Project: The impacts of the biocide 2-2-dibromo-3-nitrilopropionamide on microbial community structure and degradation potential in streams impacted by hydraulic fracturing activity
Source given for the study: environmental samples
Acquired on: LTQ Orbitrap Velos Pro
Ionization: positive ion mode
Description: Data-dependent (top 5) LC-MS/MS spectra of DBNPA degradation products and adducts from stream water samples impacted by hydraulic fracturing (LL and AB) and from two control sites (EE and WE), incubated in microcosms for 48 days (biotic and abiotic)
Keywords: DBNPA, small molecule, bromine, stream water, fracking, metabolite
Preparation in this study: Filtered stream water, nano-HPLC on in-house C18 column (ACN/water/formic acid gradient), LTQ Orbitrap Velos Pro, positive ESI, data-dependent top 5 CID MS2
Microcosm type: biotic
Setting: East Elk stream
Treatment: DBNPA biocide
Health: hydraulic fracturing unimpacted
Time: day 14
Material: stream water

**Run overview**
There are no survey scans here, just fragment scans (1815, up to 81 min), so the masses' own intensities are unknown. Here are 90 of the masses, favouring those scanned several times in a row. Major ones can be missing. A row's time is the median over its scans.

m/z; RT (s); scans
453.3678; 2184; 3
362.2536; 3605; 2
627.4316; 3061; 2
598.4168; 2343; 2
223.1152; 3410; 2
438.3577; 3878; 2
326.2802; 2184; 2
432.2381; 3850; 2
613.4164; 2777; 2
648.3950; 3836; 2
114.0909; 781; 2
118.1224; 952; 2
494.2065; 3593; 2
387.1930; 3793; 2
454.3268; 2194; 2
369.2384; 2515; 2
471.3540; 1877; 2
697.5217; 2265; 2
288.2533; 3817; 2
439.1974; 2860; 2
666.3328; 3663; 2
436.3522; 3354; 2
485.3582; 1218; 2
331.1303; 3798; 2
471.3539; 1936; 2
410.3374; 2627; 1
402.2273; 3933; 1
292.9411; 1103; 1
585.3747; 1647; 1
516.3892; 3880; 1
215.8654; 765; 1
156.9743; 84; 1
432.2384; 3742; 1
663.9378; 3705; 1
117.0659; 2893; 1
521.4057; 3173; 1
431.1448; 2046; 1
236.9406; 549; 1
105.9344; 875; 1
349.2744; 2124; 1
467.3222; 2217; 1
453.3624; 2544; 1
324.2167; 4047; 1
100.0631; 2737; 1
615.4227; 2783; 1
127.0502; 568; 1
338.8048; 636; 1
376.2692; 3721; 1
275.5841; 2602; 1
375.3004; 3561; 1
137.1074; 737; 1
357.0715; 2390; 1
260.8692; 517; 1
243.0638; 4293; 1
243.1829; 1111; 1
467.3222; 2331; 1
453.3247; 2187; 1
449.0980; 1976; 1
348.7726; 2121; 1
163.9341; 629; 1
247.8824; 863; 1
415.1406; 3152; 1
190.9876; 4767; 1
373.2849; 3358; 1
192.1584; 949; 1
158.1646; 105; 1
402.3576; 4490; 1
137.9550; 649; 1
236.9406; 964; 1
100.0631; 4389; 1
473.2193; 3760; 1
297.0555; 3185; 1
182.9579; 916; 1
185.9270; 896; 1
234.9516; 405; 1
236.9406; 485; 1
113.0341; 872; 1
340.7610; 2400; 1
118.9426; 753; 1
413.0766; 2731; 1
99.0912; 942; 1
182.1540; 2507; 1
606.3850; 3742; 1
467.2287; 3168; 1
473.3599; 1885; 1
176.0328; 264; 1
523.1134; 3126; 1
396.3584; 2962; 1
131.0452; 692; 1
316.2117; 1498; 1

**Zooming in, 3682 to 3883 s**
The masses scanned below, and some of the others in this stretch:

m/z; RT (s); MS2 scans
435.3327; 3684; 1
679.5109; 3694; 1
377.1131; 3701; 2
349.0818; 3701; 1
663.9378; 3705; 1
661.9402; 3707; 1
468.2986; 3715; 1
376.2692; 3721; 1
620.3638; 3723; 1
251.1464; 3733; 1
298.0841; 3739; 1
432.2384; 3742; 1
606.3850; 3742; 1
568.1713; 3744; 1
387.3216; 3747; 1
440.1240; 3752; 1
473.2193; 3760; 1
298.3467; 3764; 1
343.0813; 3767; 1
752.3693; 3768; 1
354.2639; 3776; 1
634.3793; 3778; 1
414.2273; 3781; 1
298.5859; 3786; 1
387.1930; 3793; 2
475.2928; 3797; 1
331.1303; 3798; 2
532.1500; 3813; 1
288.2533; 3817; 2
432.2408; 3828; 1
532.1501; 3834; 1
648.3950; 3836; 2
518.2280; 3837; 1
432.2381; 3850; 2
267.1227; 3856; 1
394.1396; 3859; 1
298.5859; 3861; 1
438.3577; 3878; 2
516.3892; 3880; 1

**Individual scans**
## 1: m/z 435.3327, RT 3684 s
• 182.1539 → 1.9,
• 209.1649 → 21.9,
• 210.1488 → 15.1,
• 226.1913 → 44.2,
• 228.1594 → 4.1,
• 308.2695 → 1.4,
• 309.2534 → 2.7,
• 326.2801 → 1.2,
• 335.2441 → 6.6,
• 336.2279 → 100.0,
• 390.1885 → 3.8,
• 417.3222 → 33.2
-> Ion formula probably C24H43N4O3+. May be an in-source fragment. Estimated probability 0.68.
Assigned peaks: 417.3222 = C24H41N4O2+ (loss of H2O); 336.2279 = C18H30N3O3+ (loss of C6H13N); 335.2441 = C18H31N4O2+; 228.1594 = C12H22NO3+; 226.1913 = C12H24N3O+; 210.1488 = C12H20NO2+; 209.1649 = C12H21N2O+

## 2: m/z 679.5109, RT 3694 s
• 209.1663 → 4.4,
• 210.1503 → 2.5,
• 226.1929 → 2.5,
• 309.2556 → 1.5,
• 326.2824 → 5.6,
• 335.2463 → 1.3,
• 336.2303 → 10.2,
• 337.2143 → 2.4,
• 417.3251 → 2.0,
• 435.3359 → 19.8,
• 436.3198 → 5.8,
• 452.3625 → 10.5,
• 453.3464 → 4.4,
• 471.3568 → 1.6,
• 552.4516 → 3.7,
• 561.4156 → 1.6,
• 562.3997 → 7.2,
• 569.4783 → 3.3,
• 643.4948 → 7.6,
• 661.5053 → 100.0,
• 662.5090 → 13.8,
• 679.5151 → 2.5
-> Tentatively O=C1CCCCC(=O)NCCCCCCNC(=O)CCCCC(=O)NCCCCCCNC(=O)CCCCC(=O)NCCCCCCN1 (C36H66N6O6, [M+H]+). Estimated probability 0.64.
Assigned peaks: 679.5151 = precursor; 661.5053 = C36H65N6O5+ (loss of H2O); 643.4948 = C36H63N6O4+ (loss of 2 H2O); 453.3464 = C24H45N4O4+; 452.3625 = C24H46N5O3+; 436.3198 = C24H42N3O4+; 435.3359 = C24H43N4O3+; 209.1663 = C12H21N2O+
Structure candidates for C36H66N6O6 [M+H]+, most likely first: O=C1CCCCC(=O)NCCCCCCNC(=O)CCCCC(=O)NCCCCCCNC(=O)CCCCC(=O)NCCCCCCN1 (0.64); something else (0.36)

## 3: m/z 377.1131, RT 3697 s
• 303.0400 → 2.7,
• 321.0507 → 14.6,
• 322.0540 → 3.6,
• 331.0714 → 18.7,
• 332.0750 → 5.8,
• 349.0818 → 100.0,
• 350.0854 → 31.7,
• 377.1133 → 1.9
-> Losses from the precursor: C2H4 to 349.0818, C2H6O to 331.0714, C4H8 to 321.0507.

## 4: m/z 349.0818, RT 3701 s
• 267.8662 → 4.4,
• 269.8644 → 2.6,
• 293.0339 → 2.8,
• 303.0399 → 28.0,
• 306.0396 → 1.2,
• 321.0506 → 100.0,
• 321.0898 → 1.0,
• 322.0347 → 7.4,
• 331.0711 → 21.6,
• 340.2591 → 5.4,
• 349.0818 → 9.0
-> Candidate ion formulas, none certain: C19H13N2O5+, score 0.63. The first would be C19H12N2O5 as [M+H]+. Assuming C19H13N2O5+: assigned ions: 331.0711 C19H11N2O4+, 321.0506 C17H9N2O5+. Losses from the precursor: H2O to 331.0711, C2H4 to 321.0506, C2H6O to 303.0399.

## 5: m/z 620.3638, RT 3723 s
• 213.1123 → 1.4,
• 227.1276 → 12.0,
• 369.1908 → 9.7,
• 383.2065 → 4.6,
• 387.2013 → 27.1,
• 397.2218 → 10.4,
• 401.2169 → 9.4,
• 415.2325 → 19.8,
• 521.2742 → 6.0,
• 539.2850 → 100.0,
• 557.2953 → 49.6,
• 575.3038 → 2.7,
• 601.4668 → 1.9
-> Candidate ion formulas, none certain: C30H54NO12+, score 0.19.

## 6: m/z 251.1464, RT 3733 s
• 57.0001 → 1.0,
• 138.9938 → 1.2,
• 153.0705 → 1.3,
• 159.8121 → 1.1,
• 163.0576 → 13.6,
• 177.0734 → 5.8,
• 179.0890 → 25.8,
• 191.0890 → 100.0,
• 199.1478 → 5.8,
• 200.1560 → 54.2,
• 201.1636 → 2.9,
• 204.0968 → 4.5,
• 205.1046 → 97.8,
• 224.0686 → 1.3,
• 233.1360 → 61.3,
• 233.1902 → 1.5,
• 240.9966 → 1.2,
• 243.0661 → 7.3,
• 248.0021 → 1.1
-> Ion formula probably C15H23OS+. Estimated probability 0.87.
Assigned peaks: 233.1360 = C15H21S+ (loss of H2O); 205.1046 = C13H17S+ (loss of C2H6O); 200.1560 = C15H20+•; 199.1478 = C15H19+; 191.0890 = C12H15S+ (loss of C3H8O); 179.0890 = C11H15S+ (loss of C4H8O); 177.0734 = C11H13S+ (loss of C4H10O); 163.0576 = C10H11S+ (loss of C5H12O)

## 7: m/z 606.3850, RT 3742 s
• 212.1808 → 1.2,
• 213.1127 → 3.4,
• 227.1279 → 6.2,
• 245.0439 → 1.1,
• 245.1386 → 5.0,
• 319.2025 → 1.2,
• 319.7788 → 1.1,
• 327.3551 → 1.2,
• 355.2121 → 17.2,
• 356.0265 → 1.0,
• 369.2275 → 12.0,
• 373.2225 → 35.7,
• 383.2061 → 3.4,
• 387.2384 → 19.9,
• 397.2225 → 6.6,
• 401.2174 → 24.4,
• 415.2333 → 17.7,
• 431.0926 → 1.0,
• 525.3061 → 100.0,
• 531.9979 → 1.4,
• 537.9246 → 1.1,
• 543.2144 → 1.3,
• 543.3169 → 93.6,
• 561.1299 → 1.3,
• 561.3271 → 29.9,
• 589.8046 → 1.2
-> Losses from the precursor: C2H7N to 561.3271.

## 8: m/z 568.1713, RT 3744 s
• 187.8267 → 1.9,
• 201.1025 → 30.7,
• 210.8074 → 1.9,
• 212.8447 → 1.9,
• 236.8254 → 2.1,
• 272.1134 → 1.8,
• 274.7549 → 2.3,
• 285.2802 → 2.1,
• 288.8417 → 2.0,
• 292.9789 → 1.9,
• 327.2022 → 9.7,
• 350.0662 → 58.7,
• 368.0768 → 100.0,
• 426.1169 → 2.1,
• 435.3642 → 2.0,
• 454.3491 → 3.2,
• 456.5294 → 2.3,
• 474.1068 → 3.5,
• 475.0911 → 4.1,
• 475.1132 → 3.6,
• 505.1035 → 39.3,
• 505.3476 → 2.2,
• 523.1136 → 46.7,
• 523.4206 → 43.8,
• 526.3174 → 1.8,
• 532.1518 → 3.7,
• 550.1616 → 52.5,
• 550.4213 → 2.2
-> Candidate ion formulas, none certain: C31H26N3O8+, score 0.28. Losses from the precursor: H2O to 550.1616, C2H7N to 523.1136.

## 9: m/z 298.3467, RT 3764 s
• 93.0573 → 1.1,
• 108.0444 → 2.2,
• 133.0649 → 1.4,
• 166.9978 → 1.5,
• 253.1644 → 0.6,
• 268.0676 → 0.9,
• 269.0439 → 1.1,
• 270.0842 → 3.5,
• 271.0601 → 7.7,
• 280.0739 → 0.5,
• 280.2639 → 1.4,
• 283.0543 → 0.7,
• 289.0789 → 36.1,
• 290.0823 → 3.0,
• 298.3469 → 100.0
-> Ion formula probably C20H44N+.

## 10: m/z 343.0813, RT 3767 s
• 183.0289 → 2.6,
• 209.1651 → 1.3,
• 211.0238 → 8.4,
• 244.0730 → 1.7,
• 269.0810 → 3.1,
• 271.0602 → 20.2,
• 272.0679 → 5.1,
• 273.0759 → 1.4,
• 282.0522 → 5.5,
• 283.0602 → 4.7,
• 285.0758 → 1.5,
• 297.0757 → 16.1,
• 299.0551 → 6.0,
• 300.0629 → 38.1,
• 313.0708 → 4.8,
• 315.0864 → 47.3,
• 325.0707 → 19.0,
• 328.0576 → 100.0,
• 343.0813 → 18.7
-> Ion C18H15O7+, likely [M+H]+ of C18H14O7; structure open. Estimated probability 0.87.
Assigned peaks: 343.0813 = precursor; 328.0576 = C17H12O7+•; 325.0707 = C18H13O6+ (loss of H2O); 315.0864 = C17H15O6+ (loss of CO); 313.0708 = C17H13O6+ (loss of CH2O); 300.0629 = C16H12O6+•; 299.0551 = C16H11O6+ (loss of C2H4O); 297.0757 = C17H13O5+ (loss of CH2O2); 283.0602 = C16H11O5+ (loss of C2H4O2); 271.0602 = C15H11O5+ (loss of C3H4O2); 211.0238 = C9H7O6+

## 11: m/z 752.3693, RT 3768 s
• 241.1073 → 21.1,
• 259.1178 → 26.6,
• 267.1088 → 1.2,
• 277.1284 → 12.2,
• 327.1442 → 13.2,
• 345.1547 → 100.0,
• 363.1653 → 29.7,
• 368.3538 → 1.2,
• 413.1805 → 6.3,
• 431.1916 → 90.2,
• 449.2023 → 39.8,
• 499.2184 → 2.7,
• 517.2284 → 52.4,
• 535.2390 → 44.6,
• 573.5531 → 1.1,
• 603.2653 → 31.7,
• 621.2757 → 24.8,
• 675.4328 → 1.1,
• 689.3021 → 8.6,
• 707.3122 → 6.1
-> Ion C34H58NO17+, likely [M+NH4]+ of C34H54O17; structure open. Estimated probability 0.92. Class: Carboxylic acids and derivatives.
Assigned peaks: 707.3122 = C32H51O17+ (loss of C2H7N); 689.3021 = C32H49O16+; 621.2757 = C28H45O15+; 603.2653 = C28H43O14+; 535.2390 = C24H39O13+; 517.2284 = C24H37O12+; 449.2023 = C20H33O11+; 431.1916 = C20H31O10+; 413.1805 = C20H29O9+; 363.1653 = C16H27O9+; 345.1547 = C16H25O8+; 327.1442 = C16H23O7+; 277.1284 = C12H21O7+; 259.1178 = C12H19O6+; 241.1073 = C12H17O5+
Structure candidates for C34H54O17 [M+NH4]+, most likely first: CCOC(=O)CC(C)OC(=O)CC(C)OC(=O)CC(C)OC(=O)CC(C)OC(=O)CC(C)OC(=O)CC(C)OC(=O)CC(C)OC(=O)CC(C)O (in silico) (0.16); something else (0.84)

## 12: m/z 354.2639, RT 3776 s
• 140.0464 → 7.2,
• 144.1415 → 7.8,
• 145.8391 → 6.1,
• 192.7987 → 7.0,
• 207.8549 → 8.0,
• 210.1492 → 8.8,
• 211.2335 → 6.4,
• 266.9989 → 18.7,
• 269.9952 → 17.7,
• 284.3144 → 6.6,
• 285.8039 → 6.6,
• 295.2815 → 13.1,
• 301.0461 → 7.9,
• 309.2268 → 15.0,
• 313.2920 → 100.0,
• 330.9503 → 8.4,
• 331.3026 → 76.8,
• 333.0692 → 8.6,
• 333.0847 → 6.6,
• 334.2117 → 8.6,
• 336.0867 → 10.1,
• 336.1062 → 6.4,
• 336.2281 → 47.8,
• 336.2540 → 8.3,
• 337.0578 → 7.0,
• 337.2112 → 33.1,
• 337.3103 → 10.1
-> Ion formula probably C20H36NO4+. Some main peaks are unassigned, so the spectrum may be mixed.

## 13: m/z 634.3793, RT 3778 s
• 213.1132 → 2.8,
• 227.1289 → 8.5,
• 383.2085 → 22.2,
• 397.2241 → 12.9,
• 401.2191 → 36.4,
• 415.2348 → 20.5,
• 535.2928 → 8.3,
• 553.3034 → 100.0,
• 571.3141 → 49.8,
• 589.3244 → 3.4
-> Ion formula probably C31H56NO12+. Estimated probability 0.62.
Assigned peaks: 571.3141 = C29H47O11+; 553.3034 = C29H45O10+; 535.2928 = C29H43O9+; 415.2348 = C21H35O8+; 401.2191 = C20H33O8+; 397.2241 = C21H33O7+; 383.2085 = C20H31O7+; 227.1289 = C12H19O4+

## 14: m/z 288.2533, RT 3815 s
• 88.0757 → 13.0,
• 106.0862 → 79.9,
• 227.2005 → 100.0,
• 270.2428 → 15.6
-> Likely Lauryl diethanolamide, CCCCCCCCCCCC(=O)N(CCO)CCO or a close isomer (C16H33NO3, [M+H]+). Estimated probability 0.83. Class: Fatty Acyls.
Assigned peaks: 270.2428 = C16H32NO2+ (loss of H2O); 227.2005 = C14H27O2+ (loss of C2H7NO); 106.0862 = C4H12NO2+; 88.0757 = C4H10NO+
Structure candidates for C16H33NO3 [M+H]+, most likely first: Lauryl diethanolamide, CCCCCCCCCCCC(=O)N(CCO)CCO (0.43); something else (0.57)

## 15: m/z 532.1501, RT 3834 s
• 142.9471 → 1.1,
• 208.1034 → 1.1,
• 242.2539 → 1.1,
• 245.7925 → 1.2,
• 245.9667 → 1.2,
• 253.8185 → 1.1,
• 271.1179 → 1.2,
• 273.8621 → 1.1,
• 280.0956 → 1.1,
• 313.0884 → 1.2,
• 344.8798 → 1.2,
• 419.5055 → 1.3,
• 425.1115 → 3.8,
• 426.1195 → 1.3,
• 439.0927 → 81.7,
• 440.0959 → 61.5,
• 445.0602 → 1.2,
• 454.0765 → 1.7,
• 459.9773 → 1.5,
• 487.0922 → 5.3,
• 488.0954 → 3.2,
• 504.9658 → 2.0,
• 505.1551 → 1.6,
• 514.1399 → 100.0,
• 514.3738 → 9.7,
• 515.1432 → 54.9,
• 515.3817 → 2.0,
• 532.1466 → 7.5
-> Ion formula probably C31H22N3O6+. This scan alone may not settle the call. Estimated probability 0.64.
Assigned peaks: 532.1466 = precursor; 514.1399 = C31H20N3O5+ (loss of H2O); 487.0922 = C29H15N2O6+ (loss of C2H7N); 439.0927 = C25H15N2O6+ (loss of C6H7N)
Structure candidates for C31H21N3O6 [M+H]+, most likely first: O=C(O)c1ccccc1C(=O)c1ccc(O)c(N=Nc2c(O)c(C(=O)Nc3ccccc3)cc3ccccc23)c1 (0.15); something else (0.85)

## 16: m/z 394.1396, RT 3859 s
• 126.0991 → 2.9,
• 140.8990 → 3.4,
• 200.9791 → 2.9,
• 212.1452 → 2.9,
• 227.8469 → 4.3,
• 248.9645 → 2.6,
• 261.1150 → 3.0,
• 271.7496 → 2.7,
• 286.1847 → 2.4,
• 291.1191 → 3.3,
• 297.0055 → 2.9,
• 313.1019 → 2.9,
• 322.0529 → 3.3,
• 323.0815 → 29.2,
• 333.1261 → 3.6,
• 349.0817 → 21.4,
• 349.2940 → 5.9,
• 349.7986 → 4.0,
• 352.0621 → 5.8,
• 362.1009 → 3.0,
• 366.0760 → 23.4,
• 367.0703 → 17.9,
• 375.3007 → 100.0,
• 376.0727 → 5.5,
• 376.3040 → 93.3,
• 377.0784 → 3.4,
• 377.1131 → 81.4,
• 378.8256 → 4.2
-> Losses from the precursor: NH3 to 377.1131, C2H7N to 349.0817.

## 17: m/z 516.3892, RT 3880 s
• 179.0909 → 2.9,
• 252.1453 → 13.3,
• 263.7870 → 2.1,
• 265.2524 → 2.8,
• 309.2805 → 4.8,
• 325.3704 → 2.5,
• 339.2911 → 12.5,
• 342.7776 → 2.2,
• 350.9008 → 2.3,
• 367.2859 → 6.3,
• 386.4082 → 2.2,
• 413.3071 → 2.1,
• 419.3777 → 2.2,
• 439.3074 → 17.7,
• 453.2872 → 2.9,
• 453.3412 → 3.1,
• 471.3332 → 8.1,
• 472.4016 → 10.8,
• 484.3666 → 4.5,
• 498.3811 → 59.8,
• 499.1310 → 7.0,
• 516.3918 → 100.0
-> Ion formula probably C28H54NO7+. Estimated probability 0.78.
Assigned peaks: 516.3918 = precursor; 498.3811 = C28H52NO6+ (loss of H2O); 484.3666 = C27H50NO6+ (loss of CH4O); 472.4016 = C27H54NO5+ (loss of CO2); 471.3332 = C26H47O7+ (loss of C2H7N); 439.3074 = C25H43O6+; 367.2859 = C22H39O4+; 339.2911 = C21H39O3+; 309.2805 = C20H37O2+; 265.2524 = C18H33O+; 252.1453 = C10H22NO6+; 179.0909 = C7H15O5+
Structure candidates for C28H53NO7 [M+H]+, most likely first: LDGCC 18:1, CCCCCCCCC=CCCCCCCCC(=O)OCC(O)COC(OCC[N+](C)(C)C)C(=O)[O-] (0.31); something else (0.69)

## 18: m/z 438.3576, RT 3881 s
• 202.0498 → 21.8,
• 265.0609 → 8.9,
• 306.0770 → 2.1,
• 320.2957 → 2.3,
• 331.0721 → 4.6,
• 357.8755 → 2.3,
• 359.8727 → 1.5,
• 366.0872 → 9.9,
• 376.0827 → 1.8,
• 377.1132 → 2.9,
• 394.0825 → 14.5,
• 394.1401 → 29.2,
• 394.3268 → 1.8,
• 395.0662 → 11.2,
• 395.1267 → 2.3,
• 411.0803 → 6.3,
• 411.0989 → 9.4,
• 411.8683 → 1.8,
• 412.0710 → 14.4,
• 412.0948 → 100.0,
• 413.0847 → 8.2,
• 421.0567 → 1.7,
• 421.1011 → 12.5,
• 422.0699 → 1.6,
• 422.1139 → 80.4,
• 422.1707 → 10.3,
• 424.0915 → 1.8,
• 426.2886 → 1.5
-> Ion formula probably C26H48NO4+. Some main peaks are unassigned, so the spectrum may be mixed.

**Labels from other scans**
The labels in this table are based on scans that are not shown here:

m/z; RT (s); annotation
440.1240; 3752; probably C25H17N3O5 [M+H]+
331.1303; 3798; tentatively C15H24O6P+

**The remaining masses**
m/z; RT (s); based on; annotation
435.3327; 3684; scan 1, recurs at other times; tentatively C24H43N4O3+ (perhaps background, or a peak's tail)
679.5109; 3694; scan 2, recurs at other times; tentatively O=C1CCCCC(=O)NCCCCCCNC(=O)CCCCC(=O)NCCCCCCNC(=O)CCCCC(=O)NCCCCCCN1, C36H66N6O6 [M+H]+, usually a lab contaminant (perhaps background, or a peak's tail)
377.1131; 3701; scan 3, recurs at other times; not assigned (perhaps background, or a peak's tail)
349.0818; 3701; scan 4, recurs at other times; not assigned (perhaps background, or a peak's tail)
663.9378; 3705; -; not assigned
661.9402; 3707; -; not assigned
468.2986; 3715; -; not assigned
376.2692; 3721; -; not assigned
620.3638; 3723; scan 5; not assigned
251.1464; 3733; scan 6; tentatively C15H23OS+
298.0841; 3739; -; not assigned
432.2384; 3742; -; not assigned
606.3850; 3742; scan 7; not assigned
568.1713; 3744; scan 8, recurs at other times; not assigned (perhaps background, or a peak's tail)
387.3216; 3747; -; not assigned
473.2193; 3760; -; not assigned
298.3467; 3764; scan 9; tentatively C20H44N+
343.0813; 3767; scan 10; probably C18H14O7 [M+H]+
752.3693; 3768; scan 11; probably C34H54O17 [M+NH4]+
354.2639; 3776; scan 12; tentatively C20H36NO4+ (the spectrum may be mixed)
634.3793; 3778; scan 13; tentatively C31H56NO12+
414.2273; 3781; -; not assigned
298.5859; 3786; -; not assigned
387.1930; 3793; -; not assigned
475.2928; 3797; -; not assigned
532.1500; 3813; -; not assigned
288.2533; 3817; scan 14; likely Lauryl diethanolamide or an isomer, C16H33NO3 [M+H]+, usually a lab contaminant
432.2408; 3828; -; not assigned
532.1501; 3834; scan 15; tentatively C31H22N3O6+
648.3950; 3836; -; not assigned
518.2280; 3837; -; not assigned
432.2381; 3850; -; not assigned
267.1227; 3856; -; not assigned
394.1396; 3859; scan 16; not assigned
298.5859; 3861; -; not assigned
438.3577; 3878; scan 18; tentatively C26H48NO4+ (the spectrum may be mixed)
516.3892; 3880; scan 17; tentatively C28H54NO7+